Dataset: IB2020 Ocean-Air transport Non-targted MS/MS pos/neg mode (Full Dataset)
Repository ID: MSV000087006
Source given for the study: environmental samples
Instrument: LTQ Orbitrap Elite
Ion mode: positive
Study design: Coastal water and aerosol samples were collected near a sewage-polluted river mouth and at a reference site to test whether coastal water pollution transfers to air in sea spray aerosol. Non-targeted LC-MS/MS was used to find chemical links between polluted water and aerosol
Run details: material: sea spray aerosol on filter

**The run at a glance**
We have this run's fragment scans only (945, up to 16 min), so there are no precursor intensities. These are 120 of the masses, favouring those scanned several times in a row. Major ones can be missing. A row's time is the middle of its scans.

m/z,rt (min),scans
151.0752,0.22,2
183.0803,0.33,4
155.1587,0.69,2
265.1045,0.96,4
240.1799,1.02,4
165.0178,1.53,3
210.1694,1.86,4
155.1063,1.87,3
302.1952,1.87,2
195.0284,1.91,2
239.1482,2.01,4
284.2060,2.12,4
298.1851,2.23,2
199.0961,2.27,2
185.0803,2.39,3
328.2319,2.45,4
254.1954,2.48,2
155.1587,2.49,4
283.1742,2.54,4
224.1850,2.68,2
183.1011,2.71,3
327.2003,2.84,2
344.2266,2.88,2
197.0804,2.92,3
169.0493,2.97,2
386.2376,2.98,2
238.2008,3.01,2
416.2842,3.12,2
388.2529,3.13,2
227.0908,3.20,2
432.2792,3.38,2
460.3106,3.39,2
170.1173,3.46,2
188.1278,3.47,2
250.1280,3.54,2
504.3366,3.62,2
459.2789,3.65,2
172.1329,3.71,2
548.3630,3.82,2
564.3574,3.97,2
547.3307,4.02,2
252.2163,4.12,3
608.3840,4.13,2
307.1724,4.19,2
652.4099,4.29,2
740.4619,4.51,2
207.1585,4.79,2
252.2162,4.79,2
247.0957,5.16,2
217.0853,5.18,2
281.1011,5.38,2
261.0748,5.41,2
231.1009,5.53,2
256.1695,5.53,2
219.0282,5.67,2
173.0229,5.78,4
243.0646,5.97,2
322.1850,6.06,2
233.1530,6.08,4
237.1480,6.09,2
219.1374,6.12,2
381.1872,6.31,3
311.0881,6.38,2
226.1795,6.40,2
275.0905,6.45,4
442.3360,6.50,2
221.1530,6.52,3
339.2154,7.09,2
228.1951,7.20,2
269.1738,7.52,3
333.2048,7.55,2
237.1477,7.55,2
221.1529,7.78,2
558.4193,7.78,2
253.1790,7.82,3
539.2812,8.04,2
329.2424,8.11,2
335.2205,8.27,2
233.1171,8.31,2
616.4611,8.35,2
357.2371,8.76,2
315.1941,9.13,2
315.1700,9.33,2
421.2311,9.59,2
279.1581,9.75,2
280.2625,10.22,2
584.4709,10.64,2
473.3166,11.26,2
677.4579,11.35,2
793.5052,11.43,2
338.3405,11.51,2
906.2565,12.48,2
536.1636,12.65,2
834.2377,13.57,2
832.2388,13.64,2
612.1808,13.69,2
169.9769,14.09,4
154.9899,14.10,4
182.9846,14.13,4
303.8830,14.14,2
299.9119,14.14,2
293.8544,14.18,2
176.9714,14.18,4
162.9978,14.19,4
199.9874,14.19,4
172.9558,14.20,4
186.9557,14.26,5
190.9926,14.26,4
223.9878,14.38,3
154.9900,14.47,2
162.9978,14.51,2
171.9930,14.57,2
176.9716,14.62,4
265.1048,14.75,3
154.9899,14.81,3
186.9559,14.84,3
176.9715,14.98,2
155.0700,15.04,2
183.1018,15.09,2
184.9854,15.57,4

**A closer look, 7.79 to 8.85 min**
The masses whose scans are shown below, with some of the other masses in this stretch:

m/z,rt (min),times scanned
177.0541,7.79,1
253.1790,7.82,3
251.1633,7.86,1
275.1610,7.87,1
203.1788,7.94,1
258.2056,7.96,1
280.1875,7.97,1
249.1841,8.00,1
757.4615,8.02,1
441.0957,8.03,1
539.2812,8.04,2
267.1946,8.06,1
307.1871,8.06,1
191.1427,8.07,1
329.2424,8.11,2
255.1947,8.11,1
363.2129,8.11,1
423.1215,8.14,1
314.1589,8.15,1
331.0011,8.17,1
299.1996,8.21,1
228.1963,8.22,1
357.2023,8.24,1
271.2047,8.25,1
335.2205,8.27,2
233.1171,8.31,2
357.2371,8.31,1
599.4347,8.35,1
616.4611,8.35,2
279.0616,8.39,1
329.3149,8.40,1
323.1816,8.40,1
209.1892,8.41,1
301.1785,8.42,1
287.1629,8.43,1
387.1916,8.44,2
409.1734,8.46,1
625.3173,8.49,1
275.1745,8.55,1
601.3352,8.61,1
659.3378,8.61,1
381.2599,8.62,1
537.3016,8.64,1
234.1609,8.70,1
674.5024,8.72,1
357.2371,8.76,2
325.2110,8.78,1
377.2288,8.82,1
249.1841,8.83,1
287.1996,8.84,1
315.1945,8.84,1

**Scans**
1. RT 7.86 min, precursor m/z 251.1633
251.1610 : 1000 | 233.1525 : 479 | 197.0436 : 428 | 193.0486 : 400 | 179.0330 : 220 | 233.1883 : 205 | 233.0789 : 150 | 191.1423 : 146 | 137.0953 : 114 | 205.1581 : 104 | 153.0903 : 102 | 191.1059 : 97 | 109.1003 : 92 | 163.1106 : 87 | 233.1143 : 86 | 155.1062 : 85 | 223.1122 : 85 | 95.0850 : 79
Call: Mass differences fit H2O to 233.1525, CH2O2 to 205.1581, C2H4O2 to 191.1423. Small ions: 163.1106 C11H15O+, 155.1062 C9H15O2+, 153.0903 C9H13O2+, 137.0953 C9H13O+, 109.1003 C8H13+.

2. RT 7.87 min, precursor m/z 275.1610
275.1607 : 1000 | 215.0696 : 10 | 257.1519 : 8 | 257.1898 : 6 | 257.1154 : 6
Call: Composition C15H24NaO3+; not identified further. This ion alone may not settle the call.

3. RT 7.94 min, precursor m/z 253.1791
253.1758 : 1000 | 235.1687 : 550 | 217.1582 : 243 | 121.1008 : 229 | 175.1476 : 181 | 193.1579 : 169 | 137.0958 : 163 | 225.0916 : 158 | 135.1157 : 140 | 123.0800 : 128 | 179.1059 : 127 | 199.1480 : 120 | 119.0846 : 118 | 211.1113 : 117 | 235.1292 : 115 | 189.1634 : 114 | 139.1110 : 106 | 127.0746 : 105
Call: Formula C15H24O3, ion [M+H]+. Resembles 7-methylidene-10-oxo-4-propan-2-ylundec-5-enoic acid (C=C(C=CC(CCC(=O)O)C(C)C)CCC(C)=O) but not peak for peak; possibly an isomer. (Lipids and lipid-like molecules > Fatty Acyls)

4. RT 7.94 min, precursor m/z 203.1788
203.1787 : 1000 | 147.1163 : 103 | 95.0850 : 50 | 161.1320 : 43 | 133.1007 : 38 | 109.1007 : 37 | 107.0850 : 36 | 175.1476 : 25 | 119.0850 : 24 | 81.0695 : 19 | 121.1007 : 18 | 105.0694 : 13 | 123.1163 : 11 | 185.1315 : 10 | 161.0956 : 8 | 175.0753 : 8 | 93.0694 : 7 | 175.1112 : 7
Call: Composition C15H23+; not identified further.

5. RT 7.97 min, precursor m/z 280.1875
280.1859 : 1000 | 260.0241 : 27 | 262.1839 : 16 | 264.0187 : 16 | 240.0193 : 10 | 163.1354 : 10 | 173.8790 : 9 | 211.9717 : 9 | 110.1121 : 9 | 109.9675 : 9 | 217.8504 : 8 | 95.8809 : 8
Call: Composition C14H27NNaO3+; not identified further. This ion alone may not settle the call.

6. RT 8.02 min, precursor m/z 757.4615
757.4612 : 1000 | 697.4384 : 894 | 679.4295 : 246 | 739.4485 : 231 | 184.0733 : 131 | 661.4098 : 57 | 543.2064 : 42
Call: C42H65N2O10+; most likely C42H64N2O10 as [M+H]+. No structure assigned.
Structure candidates for C42H64N2O10 [M+H]+, most likely first: CNCCNCC1(O)C2OC(=O)C=C2C2C(CC3(O)C2(C)CCC2C3(O)CC3CC(C(C)C4CCCC4)CCC4C(O)CCC2(C=O)C34OC(C)=O)C1O (in silico) 5%; CNCCNCC1(O)C2OC(=O)C=C2C2C(CC3(OC(C)=O)C2(C)CCC2C3(O)CC3CC(C(C)C4CCCC4)CCC4C(O)CCC2(C=O)C34O)C1O (in silico) 3%; CNCCNCC1(O)C2OC(=O)C=C2C2C(CC3(O)C2(C)CCC2C3(O)CC3CC(C(C)C4CCCC4)CCC4C(OC(C)=O)CCC2(C=O)C34O)C1O (in silico) 3%; other 89%

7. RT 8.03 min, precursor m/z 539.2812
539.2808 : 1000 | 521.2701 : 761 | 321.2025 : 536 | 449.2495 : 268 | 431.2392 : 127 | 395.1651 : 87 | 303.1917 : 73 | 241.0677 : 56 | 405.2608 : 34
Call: C26H44NaO10+; most likely C26H44O10 as [M+Na]+. No structure assigned.

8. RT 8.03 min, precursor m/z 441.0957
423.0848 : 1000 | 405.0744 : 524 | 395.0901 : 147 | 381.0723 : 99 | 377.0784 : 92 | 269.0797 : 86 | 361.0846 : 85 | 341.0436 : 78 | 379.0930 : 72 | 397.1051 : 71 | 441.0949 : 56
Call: Mass differences fit H2O to 423.0848, 2 H2O to 405.0744, CH2O2 to 395.0901.

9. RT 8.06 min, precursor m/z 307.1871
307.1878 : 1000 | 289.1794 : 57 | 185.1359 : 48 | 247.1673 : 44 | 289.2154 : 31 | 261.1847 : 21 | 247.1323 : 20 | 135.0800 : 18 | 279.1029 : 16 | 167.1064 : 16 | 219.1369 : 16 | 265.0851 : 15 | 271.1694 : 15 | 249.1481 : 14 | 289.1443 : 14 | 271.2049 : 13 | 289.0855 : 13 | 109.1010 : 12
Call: Composition C16H28NaO4+; not identified further. A better scan would help confirm this.

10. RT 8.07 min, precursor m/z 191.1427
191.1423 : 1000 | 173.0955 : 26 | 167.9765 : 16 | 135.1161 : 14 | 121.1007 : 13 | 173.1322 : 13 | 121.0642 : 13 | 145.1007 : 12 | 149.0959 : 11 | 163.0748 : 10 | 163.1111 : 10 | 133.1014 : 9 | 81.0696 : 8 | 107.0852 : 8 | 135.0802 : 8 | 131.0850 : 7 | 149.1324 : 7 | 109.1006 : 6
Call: Composition C13H19O+; not identified further.

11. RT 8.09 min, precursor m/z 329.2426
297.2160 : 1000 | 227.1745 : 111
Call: Composition C17H33N2O4+; not identified further.

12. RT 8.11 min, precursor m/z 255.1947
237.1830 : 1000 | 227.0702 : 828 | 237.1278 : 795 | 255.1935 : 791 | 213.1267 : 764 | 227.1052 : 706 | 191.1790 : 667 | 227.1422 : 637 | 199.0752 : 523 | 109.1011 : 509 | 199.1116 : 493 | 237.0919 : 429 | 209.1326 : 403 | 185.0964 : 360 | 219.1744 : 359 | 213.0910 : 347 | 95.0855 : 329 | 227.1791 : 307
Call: Composition C15H27O3+; not identified further.

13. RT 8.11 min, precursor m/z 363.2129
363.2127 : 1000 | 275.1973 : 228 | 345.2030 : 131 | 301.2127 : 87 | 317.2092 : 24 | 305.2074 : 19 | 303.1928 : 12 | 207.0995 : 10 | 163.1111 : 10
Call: C19H32NaO5+; most likely C19H32O5 as [M+Na]+. No structure assigned.

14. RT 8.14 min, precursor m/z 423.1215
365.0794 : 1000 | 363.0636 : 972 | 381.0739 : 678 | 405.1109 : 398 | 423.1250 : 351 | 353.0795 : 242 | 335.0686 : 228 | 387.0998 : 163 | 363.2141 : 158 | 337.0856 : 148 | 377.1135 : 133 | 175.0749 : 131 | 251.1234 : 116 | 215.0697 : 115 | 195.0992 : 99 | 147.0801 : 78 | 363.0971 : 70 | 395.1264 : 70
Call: Composition C27H19O5+; not identified further.

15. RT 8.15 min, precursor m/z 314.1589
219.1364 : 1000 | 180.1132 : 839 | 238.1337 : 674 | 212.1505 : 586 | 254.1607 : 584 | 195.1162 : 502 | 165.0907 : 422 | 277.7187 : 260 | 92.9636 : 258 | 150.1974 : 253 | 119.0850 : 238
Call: Small ions: 165.0907 C10H13O2+, 119.0850 C9H11+.

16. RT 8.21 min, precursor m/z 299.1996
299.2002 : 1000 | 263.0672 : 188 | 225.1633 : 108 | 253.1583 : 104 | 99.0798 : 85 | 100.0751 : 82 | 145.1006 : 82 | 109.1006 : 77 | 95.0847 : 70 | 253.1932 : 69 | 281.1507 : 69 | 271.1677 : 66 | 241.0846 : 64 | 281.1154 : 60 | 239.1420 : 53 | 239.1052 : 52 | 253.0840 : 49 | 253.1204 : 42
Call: Composition C20H27O2+; not identified further.
Structure candidates for C20H28O3 [M+H-H2O]+, most likely first: 5,6-epoxyretinoate, CC(C=CC12OC1(C)CCCC2(C)C)=CC=CC(C)=CC(=O)O 25%; Helioscopinolide a, CC1=C2C=C3CCC4C(C)(C)C(O)CCC4(C)C3CC2OC1=O 5%; other 70%

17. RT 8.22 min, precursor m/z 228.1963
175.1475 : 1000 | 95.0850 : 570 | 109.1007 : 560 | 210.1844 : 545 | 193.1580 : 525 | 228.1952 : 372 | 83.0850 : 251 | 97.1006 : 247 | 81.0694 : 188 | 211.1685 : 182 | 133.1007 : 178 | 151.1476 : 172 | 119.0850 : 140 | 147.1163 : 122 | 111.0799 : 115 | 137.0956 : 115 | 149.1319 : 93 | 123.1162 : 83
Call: Mass differences fit NH3 to 211.1685, H2O to 210.1844, H2O + NH3 to 193.1580. Small ions: 109.1007 C8H13+, 97.1006 C7H13+, 95.0850 C7H11+, 83.0850 C6H11+, 81.0694 C6H9+.

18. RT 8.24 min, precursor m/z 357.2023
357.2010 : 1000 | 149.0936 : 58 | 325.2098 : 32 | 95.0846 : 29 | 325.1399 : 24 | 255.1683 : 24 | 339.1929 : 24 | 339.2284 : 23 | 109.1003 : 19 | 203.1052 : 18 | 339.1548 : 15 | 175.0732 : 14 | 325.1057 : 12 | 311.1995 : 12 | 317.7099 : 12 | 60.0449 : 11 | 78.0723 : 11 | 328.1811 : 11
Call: Composition C20H30NaO4+; not identified further. A better scan would help confirm this.

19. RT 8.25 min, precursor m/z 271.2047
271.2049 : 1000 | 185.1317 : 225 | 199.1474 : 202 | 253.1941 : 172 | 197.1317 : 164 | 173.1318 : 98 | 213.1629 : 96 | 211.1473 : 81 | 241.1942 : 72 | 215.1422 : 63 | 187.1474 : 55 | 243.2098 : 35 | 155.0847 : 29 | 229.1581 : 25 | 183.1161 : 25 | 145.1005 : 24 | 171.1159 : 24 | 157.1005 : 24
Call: Composition C19H27O+; not identified further.

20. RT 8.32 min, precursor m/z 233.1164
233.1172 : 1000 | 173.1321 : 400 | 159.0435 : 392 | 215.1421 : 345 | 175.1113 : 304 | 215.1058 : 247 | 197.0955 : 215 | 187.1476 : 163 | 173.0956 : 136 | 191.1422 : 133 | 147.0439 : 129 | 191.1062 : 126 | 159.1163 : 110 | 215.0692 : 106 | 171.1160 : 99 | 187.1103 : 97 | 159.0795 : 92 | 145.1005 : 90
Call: C14H17O3+; most likely C14H16O3 as [M+H]+. No structure assigned.

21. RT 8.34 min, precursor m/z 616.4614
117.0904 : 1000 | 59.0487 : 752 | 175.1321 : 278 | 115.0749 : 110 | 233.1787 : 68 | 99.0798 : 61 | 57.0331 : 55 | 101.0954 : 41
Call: [M+NH4]+ of C30H62O11, probably PPG (10), CC(O)COC(C)COC(C)COC(C)COC(C)COC(C)COC(C)COC(C)COC(C)COC(C)CO. Likely class: Organooxygen compounds.
Structure candidates for C30H62O11 [M+NH4]+, most likely first: PPG (10), CC(O)COC(C)COC(C)COC(C)COC(C)COC(C)COC(C)COC(C)COC(C)COC(C)CO 80%; CC(O)COC(C)COC(C)COC(C)COC(C)COCC(C)OCC(C)OCC(C)OCC(C)OCC(C)O 6%; other 14%

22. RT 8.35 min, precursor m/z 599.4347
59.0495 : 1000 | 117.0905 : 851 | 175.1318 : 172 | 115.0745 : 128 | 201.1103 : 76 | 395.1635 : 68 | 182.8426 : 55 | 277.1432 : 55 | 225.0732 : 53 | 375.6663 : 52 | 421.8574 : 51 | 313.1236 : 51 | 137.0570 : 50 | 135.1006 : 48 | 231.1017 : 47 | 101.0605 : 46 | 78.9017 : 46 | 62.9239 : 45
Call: Appears at about the same time as scan 21, and the two masses fit one molecule, C30H62O11, as [M+NH4]+ there and [M+H]+ here. [M+H]+ of C30H62O11; best candidate, uncertain: PPG (10), CC(O)COC(C)COC(C)COC(C)COC(C)COC(C)COC(C)COC(C)COC(C)COC(C)CO. Likely class: Organooxygen compounds.
Structure candidates for C30H62O11 [M+H]+, most likely first: PPG (10), CC(O)COC(C)COC(C)COC(C)COC(C)COC(C)COC(C)COC(C)COC(C)COC(C)CO 69%; CC(O)COC(C)COC(C)COC(C)COC(C)COCC(C)OCC(C)OCC(C)OCC(C)OCC(C)O 5%; other 26%

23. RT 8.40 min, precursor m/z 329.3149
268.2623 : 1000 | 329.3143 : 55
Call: Best ion formula, uncertain: C19H41N2O2+.

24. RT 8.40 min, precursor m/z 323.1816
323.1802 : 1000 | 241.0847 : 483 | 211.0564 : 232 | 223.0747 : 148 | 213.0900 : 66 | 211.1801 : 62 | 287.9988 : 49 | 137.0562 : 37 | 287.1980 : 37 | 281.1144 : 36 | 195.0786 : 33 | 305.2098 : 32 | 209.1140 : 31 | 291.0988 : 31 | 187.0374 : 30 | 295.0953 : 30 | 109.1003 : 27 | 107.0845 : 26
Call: Small ions: 109.1003 C8H13+.

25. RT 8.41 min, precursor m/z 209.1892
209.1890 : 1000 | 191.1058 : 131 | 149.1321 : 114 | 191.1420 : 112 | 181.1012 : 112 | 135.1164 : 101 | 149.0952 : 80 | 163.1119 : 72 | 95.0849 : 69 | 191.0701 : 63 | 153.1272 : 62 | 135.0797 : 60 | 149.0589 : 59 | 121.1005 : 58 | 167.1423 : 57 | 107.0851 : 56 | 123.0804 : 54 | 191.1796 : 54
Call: Composition C14H25O+; not identified further.

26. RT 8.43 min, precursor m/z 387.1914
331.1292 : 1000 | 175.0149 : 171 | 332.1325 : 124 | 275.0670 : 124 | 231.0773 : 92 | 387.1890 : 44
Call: Best ion formula, uncertain: C21H27N2O5+. A better scan would help confirm this.

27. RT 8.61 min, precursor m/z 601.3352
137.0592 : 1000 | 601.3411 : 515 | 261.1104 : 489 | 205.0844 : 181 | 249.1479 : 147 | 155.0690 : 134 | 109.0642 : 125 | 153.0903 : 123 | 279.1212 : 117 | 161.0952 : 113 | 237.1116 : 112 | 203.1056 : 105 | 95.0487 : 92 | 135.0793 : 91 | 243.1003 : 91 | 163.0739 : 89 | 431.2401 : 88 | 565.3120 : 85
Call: Small ions: 137.0592 C8H9O2+, 109.0642 C7H9O+, 95.0487 C6H7O+.

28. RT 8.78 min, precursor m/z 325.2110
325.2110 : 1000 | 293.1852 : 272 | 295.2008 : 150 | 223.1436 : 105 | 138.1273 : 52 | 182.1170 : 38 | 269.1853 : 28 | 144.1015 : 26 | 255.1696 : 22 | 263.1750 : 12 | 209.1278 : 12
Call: Composition C17H29N2O4+; not identified further.

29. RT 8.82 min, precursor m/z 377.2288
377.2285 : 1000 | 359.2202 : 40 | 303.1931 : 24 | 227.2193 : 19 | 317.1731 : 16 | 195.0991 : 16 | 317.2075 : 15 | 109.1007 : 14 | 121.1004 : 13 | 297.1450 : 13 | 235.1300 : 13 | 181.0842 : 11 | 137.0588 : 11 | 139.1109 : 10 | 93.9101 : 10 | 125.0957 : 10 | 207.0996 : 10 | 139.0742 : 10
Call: Best ion formula, uncertain: C20H34NaO5+.

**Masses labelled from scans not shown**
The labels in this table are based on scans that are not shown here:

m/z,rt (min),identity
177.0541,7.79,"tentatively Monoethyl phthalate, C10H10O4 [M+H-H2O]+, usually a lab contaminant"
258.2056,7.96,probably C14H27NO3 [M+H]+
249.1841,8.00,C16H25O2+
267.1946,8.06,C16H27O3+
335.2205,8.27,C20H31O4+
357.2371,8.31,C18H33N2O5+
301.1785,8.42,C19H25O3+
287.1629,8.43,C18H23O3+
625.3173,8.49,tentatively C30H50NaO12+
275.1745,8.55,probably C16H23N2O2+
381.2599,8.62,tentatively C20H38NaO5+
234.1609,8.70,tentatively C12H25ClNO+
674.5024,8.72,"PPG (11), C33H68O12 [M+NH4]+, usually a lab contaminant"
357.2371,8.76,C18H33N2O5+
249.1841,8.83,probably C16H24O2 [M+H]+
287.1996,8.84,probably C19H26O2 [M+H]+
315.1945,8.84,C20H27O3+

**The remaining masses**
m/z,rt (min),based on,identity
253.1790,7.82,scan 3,"tentatively 7-methylidene-10-oxo-4-propan-2-ylundec-5-enoic acid or an isomer, C15H24O3 [M+H]+"
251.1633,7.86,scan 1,unlabelled
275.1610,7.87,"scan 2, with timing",probably [M+Na]+ of the molecule that gives 253.1790 (C15H24O3)
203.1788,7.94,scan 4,C15H23+
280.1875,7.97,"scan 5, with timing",probably [M+Na]+ of the molecule that gives 258.2056 (C14H27NO3)
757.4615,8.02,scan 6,probably C42H64N2O10 [M+H]+
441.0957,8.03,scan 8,unlabelled
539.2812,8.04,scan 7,probably C26H44O10 [M+Na]+
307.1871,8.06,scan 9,probably C16H28NaO4+
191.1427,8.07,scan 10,C13H19O+
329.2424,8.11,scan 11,C17H33N2O4+
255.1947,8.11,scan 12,probably C15H27O3+
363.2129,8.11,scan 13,probably C19H32O5 [M+Na]+
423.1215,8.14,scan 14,C27H19O5+
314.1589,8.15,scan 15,unlabelled
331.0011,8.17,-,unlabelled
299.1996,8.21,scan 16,C20H27O2+
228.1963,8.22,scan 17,unlabelled
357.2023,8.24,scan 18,probably C20H30NaO4+
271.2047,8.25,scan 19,C19H27O+
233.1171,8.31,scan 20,probably C14H16O3 [M+H]+
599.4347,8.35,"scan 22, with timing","probably [M+H]+ of the molecule that gives 616.4611 (likely PPG (10)), usually a lab contaminant"
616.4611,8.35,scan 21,"likely PPG (10), C30H62O11 [M+NH4]+, usually a lab contaminant"
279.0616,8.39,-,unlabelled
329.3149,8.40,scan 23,tentatively C19H41N2O2+
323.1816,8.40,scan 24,unlabelled
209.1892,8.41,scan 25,probably C14H25O+
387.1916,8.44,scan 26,tentatively C21H27N2O5+
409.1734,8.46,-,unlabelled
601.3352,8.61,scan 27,unlabelled
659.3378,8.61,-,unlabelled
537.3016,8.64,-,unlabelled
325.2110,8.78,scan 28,C17H29N2O4+
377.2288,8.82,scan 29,tentatively C20H34NaO5+

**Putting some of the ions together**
- At 7.82 min, 2 masses probably come from one molecule, tentatively 7-methylidene-10-oxo-4-propan-2-ylundec-5-enoic acid or an isomer (C15H24O3): 253.1790 [M+H]+ and 275.1610 [M+Na]+.
- At 7.96 min, 2 masses probably come from one molecule, C14H27NO3: 258.2056 [M+H]+ and 280.1875 [M+Na]+.
- At 8.35 min, 2 masses probably come from one molecule, likely PPG (10) (C30H62O11), usually a lab contaminant: 616.4611 [M+NH4]+ and 599.4347 [M+H]+.